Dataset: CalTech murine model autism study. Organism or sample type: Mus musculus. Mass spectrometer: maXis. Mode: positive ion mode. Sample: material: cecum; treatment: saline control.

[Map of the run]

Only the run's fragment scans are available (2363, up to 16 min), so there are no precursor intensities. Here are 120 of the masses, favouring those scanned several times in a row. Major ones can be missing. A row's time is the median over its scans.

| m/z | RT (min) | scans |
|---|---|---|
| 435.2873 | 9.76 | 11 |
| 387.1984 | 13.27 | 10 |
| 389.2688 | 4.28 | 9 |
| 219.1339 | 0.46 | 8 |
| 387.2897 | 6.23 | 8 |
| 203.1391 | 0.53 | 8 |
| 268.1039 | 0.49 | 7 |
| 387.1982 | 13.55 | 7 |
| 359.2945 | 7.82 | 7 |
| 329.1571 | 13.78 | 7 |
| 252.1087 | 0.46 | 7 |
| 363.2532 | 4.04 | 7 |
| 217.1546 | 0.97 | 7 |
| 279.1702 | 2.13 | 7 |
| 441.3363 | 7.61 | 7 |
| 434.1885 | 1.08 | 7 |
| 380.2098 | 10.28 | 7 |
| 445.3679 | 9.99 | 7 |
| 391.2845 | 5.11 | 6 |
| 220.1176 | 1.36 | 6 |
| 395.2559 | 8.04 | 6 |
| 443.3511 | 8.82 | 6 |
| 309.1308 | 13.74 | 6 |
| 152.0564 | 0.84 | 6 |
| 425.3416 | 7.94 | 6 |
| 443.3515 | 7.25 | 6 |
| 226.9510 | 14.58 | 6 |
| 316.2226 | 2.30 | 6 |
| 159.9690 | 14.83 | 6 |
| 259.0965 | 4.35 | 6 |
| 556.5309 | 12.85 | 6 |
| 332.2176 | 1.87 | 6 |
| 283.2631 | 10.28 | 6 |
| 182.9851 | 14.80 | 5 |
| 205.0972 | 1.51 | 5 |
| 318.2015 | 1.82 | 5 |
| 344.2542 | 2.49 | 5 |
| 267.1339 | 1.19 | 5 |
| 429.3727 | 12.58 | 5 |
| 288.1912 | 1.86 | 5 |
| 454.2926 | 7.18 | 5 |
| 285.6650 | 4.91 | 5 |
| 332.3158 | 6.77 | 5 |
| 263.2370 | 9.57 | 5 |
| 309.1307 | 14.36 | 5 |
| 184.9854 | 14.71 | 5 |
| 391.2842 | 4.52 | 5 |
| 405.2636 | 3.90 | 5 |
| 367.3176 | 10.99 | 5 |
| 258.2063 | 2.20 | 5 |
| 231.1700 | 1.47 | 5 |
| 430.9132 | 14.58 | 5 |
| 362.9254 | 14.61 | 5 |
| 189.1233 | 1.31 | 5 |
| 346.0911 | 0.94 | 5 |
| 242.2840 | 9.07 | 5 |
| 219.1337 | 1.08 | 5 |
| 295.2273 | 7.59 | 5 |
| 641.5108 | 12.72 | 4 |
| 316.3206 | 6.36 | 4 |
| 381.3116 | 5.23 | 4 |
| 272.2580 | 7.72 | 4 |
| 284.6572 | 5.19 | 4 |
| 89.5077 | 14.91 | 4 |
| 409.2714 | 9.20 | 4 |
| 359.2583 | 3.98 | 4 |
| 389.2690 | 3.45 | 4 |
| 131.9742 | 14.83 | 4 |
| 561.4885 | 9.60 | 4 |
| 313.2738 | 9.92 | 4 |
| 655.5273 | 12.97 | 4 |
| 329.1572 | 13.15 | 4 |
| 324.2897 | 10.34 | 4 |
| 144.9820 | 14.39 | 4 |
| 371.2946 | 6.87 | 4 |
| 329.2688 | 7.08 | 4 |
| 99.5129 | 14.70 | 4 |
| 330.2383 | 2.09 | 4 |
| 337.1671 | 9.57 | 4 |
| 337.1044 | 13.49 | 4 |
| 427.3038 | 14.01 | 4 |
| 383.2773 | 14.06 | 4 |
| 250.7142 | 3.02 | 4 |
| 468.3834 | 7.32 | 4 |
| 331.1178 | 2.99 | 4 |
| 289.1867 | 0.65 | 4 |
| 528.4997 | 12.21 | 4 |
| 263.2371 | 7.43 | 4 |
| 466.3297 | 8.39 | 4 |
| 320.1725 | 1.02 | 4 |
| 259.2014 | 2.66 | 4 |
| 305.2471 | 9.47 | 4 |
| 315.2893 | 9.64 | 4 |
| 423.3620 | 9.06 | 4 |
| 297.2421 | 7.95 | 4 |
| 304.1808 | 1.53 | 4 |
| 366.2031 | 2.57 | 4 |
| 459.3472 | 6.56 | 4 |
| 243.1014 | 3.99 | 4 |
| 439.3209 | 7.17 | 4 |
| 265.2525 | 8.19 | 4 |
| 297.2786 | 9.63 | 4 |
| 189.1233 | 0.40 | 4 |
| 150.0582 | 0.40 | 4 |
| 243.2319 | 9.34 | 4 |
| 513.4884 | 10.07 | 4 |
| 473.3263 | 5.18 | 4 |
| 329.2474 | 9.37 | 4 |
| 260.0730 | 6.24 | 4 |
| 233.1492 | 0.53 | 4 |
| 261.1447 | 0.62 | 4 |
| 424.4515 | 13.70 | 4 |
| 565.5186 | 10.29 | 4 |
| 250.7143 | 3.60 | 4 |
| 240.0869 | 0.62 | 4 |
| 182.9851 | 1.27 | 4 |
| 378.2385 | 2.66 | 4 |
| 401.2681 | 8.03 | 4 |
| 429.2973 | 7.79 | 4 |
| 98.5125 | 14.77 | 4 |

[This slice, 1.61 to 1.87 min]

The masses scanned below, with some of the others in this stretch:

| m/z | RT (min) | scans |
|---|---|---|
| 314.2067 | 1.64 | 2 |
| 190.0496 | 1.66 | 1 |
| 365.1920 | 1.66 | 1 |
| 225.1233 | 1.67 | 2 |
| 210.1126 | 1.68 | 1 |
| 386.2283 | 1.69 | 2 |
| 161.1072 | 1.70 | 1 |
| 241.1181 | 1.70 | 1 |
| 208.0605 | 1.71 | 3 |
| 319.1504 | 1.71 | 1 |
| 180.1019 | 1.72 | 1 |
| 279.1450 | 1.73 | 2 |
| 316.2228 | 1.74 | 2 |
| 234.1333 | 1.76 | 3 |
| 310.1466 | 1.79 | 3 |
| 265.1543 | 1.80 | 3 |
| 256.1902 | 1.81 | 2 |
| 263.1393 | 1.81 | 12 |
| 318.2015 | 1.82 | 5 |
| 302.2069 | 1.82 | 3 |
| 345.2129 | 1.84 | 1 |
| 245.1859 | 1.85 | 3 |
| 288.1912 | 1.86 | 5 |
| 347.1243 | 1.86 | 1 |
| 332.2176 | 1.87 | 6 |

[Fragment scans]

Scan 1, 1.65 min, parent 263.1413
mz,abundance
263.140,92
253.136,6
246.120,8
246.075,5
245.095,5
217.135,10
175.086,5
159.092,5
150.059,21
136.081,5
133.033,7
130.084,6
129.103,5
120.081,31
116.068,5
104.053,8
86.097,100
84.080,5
Best ion formula, uncertain: C11H21N2O5+. The selected precursor is its M+2 isotope peak.

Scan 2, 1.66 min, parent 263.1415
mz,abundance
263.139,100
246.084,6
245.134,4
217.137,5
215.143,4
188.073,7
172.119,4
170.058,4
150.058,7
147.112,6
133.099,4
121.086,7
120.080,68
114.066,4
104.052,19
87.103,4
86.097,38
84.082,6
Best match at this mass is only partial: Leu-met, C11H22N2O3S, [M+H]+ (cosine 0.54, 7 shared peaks). Tentative formulas, best first: C11H23N2O3S+ 0.72. The first would be C11H22N2O3S as [M+H]+. If C11H23N2O3S+: assigned product ions: 217.137 C10H21N2OS+, 188.073 C8H14NO2S+, 150.058 C5H12NO2S+, 147.112 C6H15N2O2+, 120.080 C8H10N+, 104.052 C4H10NS+, 86.097 C5H12N+.

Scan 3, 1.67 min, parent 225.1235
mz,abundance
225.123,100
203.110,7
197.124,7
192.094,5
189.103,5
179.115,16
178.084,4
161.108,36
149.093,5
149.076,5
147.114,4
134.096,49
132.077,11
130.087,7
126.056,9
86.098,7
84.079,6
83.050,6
Best ion formula, uncertain: C11H17N2O3+.

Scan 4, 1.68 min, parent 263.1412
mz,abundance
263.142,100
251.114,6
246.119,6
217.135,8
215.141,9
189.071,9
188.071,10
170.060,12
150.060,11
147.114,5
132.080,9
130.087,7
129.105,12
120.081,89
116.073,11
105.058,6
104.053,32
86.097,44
Best ion formula, uncertain: C11H23N2O3S+. A better scan would help confirm this.
Assigned peaks: 263.142: precursor | 132.080: C9H10N+ | 130.087: C6H12NO2+ loss of C5H11NOS | 120.081: C8H10N+ | 104.053: C4H10NS+ loss of C7H13NO3 | 86.097: C5H12N+ loss of C6H11NO3S

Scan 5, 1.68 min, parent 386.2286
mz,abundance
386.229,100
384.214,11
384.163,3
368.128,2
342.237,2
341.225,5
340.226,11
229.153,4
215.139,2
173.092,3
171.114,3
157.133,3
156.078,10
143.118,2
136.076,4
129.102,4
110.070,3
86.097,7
Low-mass fragments fit 173.092 C7H13N2O3+, 143.118 C7H15N2O+, 136.076 C8H10NO+, 129.102 C6H13N2O+, 86.097 C5H12N+. Commonly read as 136.076 (tyrosine immonium), 86.097 (leucine or isoleucine immonium), though other structures fit.

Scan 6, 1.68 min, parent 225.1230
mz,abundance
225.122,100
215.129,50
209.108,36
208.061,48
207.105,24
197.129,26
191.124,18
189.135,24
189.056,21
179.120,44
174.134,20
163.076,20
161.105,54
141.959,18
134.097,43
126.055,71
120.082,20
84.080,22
Best ion formula, uncertain: C11H17N2O3+.

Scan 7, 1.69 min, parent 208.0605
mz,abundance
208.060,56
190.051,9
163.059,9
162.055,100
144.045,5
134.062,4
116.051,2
Likely formula C10H9NO4 ([M+H]+, ion C10H10NO4+). A better scan would help confirm this.
Assigned peaks: 208.060: precursor | 162.055: C9H8NO2+ loss of CH2O2 | 144.045: C9H6NO+ loss of CH2O2 + H2O

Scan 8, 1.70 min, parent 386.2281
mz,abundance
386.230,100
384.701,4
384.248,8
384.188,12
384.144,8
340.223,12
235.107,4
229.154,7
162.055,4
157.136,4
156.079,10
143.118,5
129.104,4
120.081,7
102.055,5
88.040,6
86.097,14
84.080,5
Best ion formula, uncertain: C18H32N3O6+.
Assigned peaks: 386.230: precursor | 340.223: C17H30N3O4+ loss of CH2O2 | 229.154: C11H21N2O3+ loss of C7H11NO3 | 162.055: C9H8NO2+ | 143.118: C7H15N2O+ | 120.081: C8H10N+ | 102.055: C4H8NO2+ | 86.097: C5H12N+ | 84.080: C5H10N+

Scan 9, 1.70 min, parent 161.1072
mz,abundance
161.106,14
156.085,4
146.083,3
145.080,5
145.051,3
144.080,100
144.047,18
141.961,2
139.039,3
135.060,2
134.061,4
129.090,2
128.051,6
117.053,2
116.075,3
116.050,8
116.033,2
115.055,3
Likely formula C10H12N2 ([M+H]+, ion C10H13N2+). Class: Indoles and derivatives.
Assigned peaks: 161.106: precursor | 144.080: C10H10N+ loss of NH3 | 116.050: C8H6N+ loss of C2H7N
Chance of each structure for C10H12N2 [M+H]+: Anatabine, C1=CCC(c2cccnc2)NC1 (0.07) | Tryptamine, NCCc1c[nH]c2ccccc12 (0.04) | other (0.89)

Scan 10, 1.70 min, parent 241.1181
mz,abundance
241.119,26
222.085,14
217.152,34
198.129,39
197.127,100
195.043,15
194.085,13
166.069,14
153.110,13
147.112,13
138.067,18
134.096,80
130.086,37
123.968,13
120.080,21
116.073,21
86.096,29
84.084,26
Best ion formula, uncertain: C11H17N2O4+. A better scan would help confirm this.

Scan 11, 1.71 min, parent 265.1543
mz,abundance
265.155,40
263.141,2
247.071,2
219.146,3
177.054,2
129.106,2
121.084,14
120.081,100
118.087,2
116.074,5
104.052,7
Likely formula C14H20N2O3 ([M+H]+, ion C14H21N2O3+). A better scan would help confirm this.
Assigned peaks: 265.155: precursor | 120.081: C8H10N+ loss of C6H11NO3

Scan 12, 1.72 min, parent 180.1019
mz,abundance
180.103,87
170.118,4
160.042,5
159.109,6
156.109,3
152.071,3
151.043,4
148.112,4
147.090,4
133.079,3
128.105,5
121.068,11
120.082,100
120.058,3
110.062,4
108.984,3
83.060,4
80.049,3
Likely formula C10H13NO2 ([M+H]+, ion C10H14NO2+).
Assigned peaks: 180.103: precursor | 120.082: C8H10N+ loss of C2H4O2
Chance of each structure for C10H13NO2 [M+H]+: Methyl l-phenylalaninate, COC(=O)C(N)Cc1ccccc1 (0.39) | other (0.61)

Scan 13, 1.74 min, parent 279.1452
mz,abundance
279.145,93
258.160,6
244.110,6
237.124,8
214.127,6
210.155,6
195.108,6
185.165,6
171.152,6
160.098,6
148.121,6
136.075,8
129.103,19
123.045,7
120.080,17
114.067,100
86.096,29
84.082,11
Best ion formula, uncertain: C13H19N4O3+. A better scan would help confirm this.
Assigned peaks: 279.145: precursor | 237.124: C12H17N2O3+ loss of CH2N2 | 136.075: C8H10NO+ loss of C5H9N3O2 | 129.103: C6H13N2O+ loss of C7H6N2O2 | 120.080: C8H10N+ loss of C5H9N3O3 | 86.096: C5H12N+ loss of C8H7N3O3

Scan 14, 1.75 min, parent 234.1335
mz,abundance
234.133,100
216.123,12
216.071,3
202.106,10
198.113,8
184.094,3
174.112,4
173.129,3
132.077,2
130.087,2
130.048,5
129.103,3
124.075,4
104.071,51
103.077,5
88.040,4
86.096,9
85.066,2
Tentatively Methyl pantothenate, COC(=O)CCNC(=O)C(O)C(C)(C)CO (C10H19NO5, [M+H]+). Class: Carboxylic acids and derivatives.
Assigned peaks: 234.133: precursor | 216.123: C10H18NO4+ loss of H2O | 198.113: C10H16NO3+ loss of 2 H2O | 174.112: C8H16NO3+ loss of C2H4O2 | 104.071: C4H10NO2+ loss of C6H10O3 | 88.040: C3H6NO2+ loss of C7H14O3 | 86.096: C5H12N+ loss of C5H8O5 | 85.066: C5H9O+ loss of C5H11NO4
Chance of each structure for C10H19NO5 [M+H]+: Methyl pantothenate, COC(=O)CCNC(=O)C(O)C(C)(C)CO (0.60) | other (0.40)

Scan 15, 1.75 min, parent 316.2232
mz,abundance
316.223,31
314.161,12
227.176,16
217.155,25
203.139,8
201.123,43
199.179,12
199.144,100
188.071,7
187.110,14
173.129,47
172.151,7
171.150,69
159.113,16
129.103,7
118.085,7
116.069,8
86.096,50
Likely formula C15H29N3O4 ([M+H]+, ion C15H30N3O4+).
Assigned peaks: 316.223: precursor | 227.176: C12H23N2O2+ loss of C3H7NO2 | 217.155: C10H21N2O3+ loss of C5H9NO | 203.139: C9H19N2O3+ loss of C6H11NO | 201.123: C9H17N2O3+ loss of C6H13NO | 199.144: C10H19N2O2+ loss of C5H11NO2 | 173.129: C8H17N2O2+ loss of C7H13NO2 | 171.150: C9H19N2O+ loss of C6H11NO3 | 159.113: C7H15N2O2+ loss of C8H15NO2 | 129.103: C6H13N2O+ loss of C9H17NO3 | 118.085: C5H12NO2+ loss of C10H18N2O2 | 86.096: C5H12N+

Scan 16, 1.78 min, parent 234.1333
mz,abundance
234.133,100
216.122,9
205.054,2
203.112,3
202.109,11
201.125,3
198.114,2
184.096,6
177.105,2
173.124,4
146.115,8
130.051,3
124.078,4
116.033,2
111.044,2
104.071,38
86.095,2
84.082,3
Likely formula C10H19NO5 ([M+H]+, ion C10H20NO5+).
Assigned peaks: 234.133: precursor | 184.096: C9H14NO3+ | 111.044: C6H7O2+ | 104.071: C4H10NO2+ loss of C6H10O3 | 86.095: C5H12N+ loss of C5H8O5 | 84.082: C5H10N+ loss of C5H10O5
Chance of each structure for C10H19NO5 [M+H]+: Methyl pantothenate, COC(=O)CCNC(=O)C(O)C(C)(C)CO (0.14) | Hopantenic acid, CC(C)(CO)C(O)C(=O)NCCCC(=O)O (0.11) | other (0.75)

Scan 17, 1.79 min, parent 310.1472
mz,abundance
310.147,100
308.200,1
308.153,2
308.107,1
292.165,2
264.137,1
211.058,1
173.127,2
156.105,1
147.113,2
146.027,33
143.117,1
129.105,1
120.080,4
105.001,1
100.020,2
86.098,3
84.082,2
Best ion formula, uncertain: C16H24NO3S+.
Assigned peaks: 310.147: precursor | 211.058: C14H11S+ | 146.027: C5H8NO2S+ loss of C11H16O | 120.080: C8H10N+ loss of C8H14O3S | 84.082: C5H10N+
Chance of each structure for C16H23NO3S [M+H]+: CCC(C)(C)c1ccc(OCC2NC(C(=O)O)CS2)cc1 (0.14) | other (0.86)

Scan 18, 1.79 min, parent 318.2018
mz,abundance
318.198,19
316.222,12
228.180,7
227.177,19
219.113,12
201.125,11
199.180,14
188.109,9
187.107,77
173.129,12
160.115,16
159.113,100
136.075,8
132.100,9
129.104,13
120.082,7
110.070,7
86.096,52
Likely formula C14H27N3O5 ([M+H]+, ion C14H28N3O5+). Class: Carboxylic acids and derivatives. A better scan would help confirm this.
Assigned peaks: 318.198: precursor | 219.113: C12H15N2O2+ | 199.180: C11H23N2O+ loss of C3H5NO4 | 187.107: C8H15N2O3+ loss of C6H13NO2 | 159.113: C7H15N2O2+ loss of C7H13NO3 | 136.075: C8H10NO+ | 110.070: C5H8N3+ | 86.096: C5H12N+
Chance of each structure for C14H27N3O5 [M+H]+: Ser-Val-Leu, CC(C)CC(NC(=O)C(NC(=O)C(N)CO)C(C)C)C(=O)O (0.23) | Ser-Val-Ile, CCC(C)C(NC(=O)C(NC(=O)C(N)CO)C(C)C)C(=O)O (0.11) | other (0.66)

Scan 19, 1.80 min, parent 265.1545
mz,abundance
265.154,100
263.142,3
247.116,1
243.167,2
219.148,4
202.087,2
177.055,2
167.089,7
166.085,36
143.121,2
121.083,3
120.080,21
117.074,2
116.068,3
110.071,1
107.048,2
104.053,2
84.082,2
Likely formula C14H20N2O3 ([M+H]+, ion C14H21N2O3+). A better scan would help confirm this.
Assigned peaks: 265.154: precursor | 219.148: C13H19N2O+ loss of CH2O2 | 177.055: C10H9O3+ loss of C4H12N2 | 166.085: C9H12NO2+ loss of C5H9NO | 120.080: C8H10N+ loss of C6H11NO3 | 107.048: C7H7O+ loss of C7H14N2O2

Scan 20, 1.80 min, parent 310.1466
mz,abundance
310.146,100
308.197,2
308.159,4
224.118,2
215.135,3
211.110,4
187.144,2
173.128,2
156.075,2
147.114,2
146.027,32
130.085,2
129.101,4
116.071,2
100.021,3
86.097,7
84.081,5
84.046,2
Likely formula C16H23NO3S ([M+H]+, ion C16H24NO3S+). A better scan would help confirm this.
Assigned peaks: 310.146: precursor | 146.027: C5H8NO2S+ loss of C11H16O | 116.071: C5H10NO2+ loss of C11H14OS | 100.021: C4H6NS+ | 86.097: C5H12N+ | 84.081: C5H10N+
Chance of each structure for C16H23NO3S [M+H]+: CCC(C)(C)c1ccc(OCC2NC(C(=O)O)CS2)cc1 (0.13) | Cc1ccc(C(C)(C)C)c(OCC2NC(C(=O)O)CS2)c1 (0.03) | other (0.84)

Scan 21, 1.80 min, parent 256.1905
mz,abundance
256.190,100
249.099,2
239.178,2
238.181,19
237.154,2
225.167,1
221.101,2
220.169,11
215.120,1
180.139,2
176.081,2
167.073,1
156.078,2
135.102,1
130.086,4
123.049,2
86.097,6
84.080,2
Best ion formula, uncertain: C14H26NO3+.
Assigned peaks: 256.190: precursor | 238.181: C14H24NO2+ loss of H2O | 220.169: C14H22NO+ loss of 2 H2O | 135.102: C6H15O3+ loss of C8H11N | 130.086: C6H12NO2+ loss of C8H14O | 86.097: C5H12N+ loss of C9H14O3 | 84.080: C5H10N+ loss of C9H16O3

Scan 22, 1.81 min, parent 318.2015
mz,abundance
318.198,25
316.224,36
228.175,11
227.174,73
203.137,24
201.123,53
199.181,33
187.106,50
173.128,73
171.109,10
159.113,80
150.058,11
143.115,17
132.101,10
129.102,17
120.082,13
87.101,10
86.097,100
Likely formula C14H27N3O5 ([M+H]+, ion C14H28N3O5+).
Assigned peaks: 318.198: precursor | 201.123: C9H17N2O3+ loss of C5H11NO2 | 199.181: C11H23N2O+ loss of C3H5NO4 | 173.128: C8H17N2O2+ loss of C6H11NO3 | 159.113: C7H15N2O2+ loss of C7H13NO3 | 129.102: C6H13N2O+ loss of C8H15NO4 | 86.097: C5H12N+

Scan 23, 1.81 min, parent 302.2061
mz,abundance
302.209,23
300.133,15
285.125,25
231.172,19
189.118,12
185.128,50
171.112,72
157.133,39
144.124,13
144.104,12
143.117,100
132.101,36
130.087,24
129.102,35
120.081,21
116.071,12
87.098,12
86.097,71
Likely formula C14H27N3O4 ([M+H]+, ion C14H28N3O4+). A better scan would help confirm this.
Assigned peaks: 302.209: precursor | 185.128: C9H17N2O2+ loss of C5H11NO2 | 171.112: C8H15N2O2+ loss of C6H13NO2 | 157.133: C8H17N2O+ loss of C6H11NO3 | 143.117: C7H15N2O+ loss of C7H13NO3 | 132.101: C6H14NO2+ loss of C8H14N2O2 | 129.102: C6H13N2O+ loss of C8H15NO3 | 120.081: C8H10N+ | 116.071: C5H10NO2+ loss of C9H18N2O2
Chance of each structure for C14H27N3O4 [M+H]+: Ala-Leu-Val, CC(C)CC(NC(=O)C(C)N)C(=O)NC(C(=O)O)C(C)C (0.15) | Ala-Ile-Val, CCC(C)C(NC(=O)C(C)N)C(=O)NC(C(=O)O)C(C)C (0.08) | Ala-Val-Leu, CC(C)CC(NC(=O)C(NC(=O)C(C)N)C(C)C)C(=O)O (0.03) | other (0.74)

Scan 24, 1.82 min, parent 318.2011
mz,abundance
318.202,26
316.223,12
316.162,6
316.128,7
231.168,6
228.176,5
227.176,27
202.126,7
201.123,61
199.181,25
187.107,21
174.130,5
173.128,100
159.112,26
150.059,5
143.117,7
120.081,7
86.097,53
Likely formula C14H27N3O5 ([M+H]+, ion C14H28N3O5+).
Assigned peaks: 318.202: precursor | 227.176: C12H23N2O2+ loss of C2H5NO3 | 201.123: C9H17N2O3+ loss of C5H11NO2 | 199.181: C11H23N2O+ loss of C3H5NO4 | 187.107: C8H15N2O3+ loss of C6H13NO2 | 173.128: C8H17N2O2+ loss of C6H11NO3 | 159.112: C7H15N2O2+ loss of C7H13NO3 | 143.117: C7H15N2O+ loss of C7H13NO4 | 120.081: C8H10N+ | 86.097: C5H12N+

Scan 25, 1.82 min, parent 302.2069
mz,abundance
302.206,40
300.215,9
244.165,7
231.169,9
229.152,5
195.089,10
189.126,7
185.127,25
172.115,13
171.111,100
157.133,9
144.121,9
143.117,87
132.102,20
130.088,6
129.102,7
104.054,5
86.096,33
Best ion formula, uncertain: C14H28N3O4+. A better scan would help confirm this.
Assigned peaks: 302.206: precursor | 244.165: C11H22N3O3+ loss of C3H6O | 231.169: C11H23N2O3+ loss of C3H5NO | 157.133: C8H17N2O+ loss of C6H11NO3 | 143.117: C7H15N2O+ loss of C7H13NO3 | 132.102: C6H14NO2+ loss of C8H14N2O2 | 129.102: C6H13N2O+ loss of C8H15NO3 | 86.096: C5H12N+
Chance of each structure for C14H27N3O4 [M+H]+: Ile-Gly-Ile, CCC(C)C(N)C(=O)NCC(=O)NC(C(=O)O)C(C)CC (0.05) | Gly-Ile-Ile, CCC(C)C(NC(=O)C(NC(=O)CN)C(C)CC)C(=O)O (0.04) | CC(C)CC(N)C(=O)NCC(=O)NC(CC(C)C)C(=O)O (0.03) | Ile-Gly-Leu, CCC(C)C(N)C(=O)NCC(=O)NC(CC(C)C)C(=O)O (0.03) | other (0.85)

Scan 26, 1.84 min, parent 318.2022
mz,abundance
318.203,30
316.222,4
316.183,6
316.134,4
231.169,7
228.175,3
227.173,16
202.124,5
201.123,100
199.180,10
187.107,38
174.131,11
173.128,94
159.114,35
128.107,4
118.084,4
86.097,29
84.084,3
Likely formula C14H27N3O5 ([M+H]+, ion C14H28N3O5+).
Assigned peaks: 318.203: precursor | 231.169: C11H23N2O3+ loss of C3H5NO2 | 201.123: C9H17N2O3+ loss of C5H11NO2 | 199.180: C11H23N2O+ loss of C3H5NO4 | 187.107: C8H15N2O3+ loss of C6H13NO2 | 173.128: C8H17N2O2+ loss of C6H11NO3 | 159.114: C7H15N2O2+ loss of C7H13NO3 | 86.097: C5H12N+

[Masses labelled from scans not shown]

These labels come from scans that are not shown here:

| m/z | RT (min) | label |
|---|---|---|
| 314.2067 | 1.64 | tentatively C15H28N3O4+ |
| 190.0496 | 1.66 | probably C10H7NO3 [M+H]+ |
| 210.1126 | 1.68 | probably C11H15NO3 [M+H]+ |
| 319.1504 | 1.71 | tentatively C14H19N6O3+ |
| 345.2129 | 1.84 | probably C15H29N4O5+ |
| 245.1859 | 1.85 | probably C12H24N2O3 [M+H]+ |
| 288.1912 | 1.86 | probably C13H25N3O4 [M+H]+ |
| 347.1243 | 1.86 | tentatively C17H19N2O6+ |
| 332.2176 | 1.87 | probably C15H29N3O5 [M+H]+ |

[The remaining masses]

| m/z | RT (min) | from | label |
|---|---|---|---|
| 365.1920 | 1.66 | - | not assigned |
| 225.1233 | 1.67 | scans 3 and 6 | tentatively C11H17N2O3+ |
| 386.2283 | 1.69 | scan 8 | tentatively C18H32N3O6+ |
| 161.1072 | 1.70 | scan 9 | probably C10H12N2 [M+H]+ |
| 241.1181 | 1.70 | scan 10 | tentatively C11H17N2O4+ |
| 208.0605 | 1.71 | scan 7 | probably C10H9NO4 [M+H]+ |
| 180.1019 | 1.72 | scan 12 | probably C10H13NO2 [M+H]+ |
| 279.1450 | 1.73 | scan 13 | tentatively C13H19N4O3+ |
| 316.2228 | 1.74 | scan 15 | probably C15H29N3O4 [M+H]+ |
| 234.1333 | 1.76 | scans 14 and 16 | tentatively Methyl pantothenate, C10H19NO5 [M+H]+ |
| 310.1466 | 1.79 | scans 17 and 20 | probably C16H23NO3S [M+H]+ |
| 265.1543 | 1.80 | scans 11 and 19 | probably C14H20N2O3 [M+H]+ |
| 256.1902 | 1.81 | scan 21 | tentatively C14H26NO3+ |
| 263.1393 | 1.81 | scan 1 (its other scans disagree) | perhaps an isotope peak of C11H21N2O5+ |
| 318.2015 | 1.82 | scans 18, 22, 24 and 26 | probably C14H27N3O5 [M+H]+ |
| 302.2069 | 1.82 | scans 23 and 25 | probably C14H27N3O4 [M+H]+ |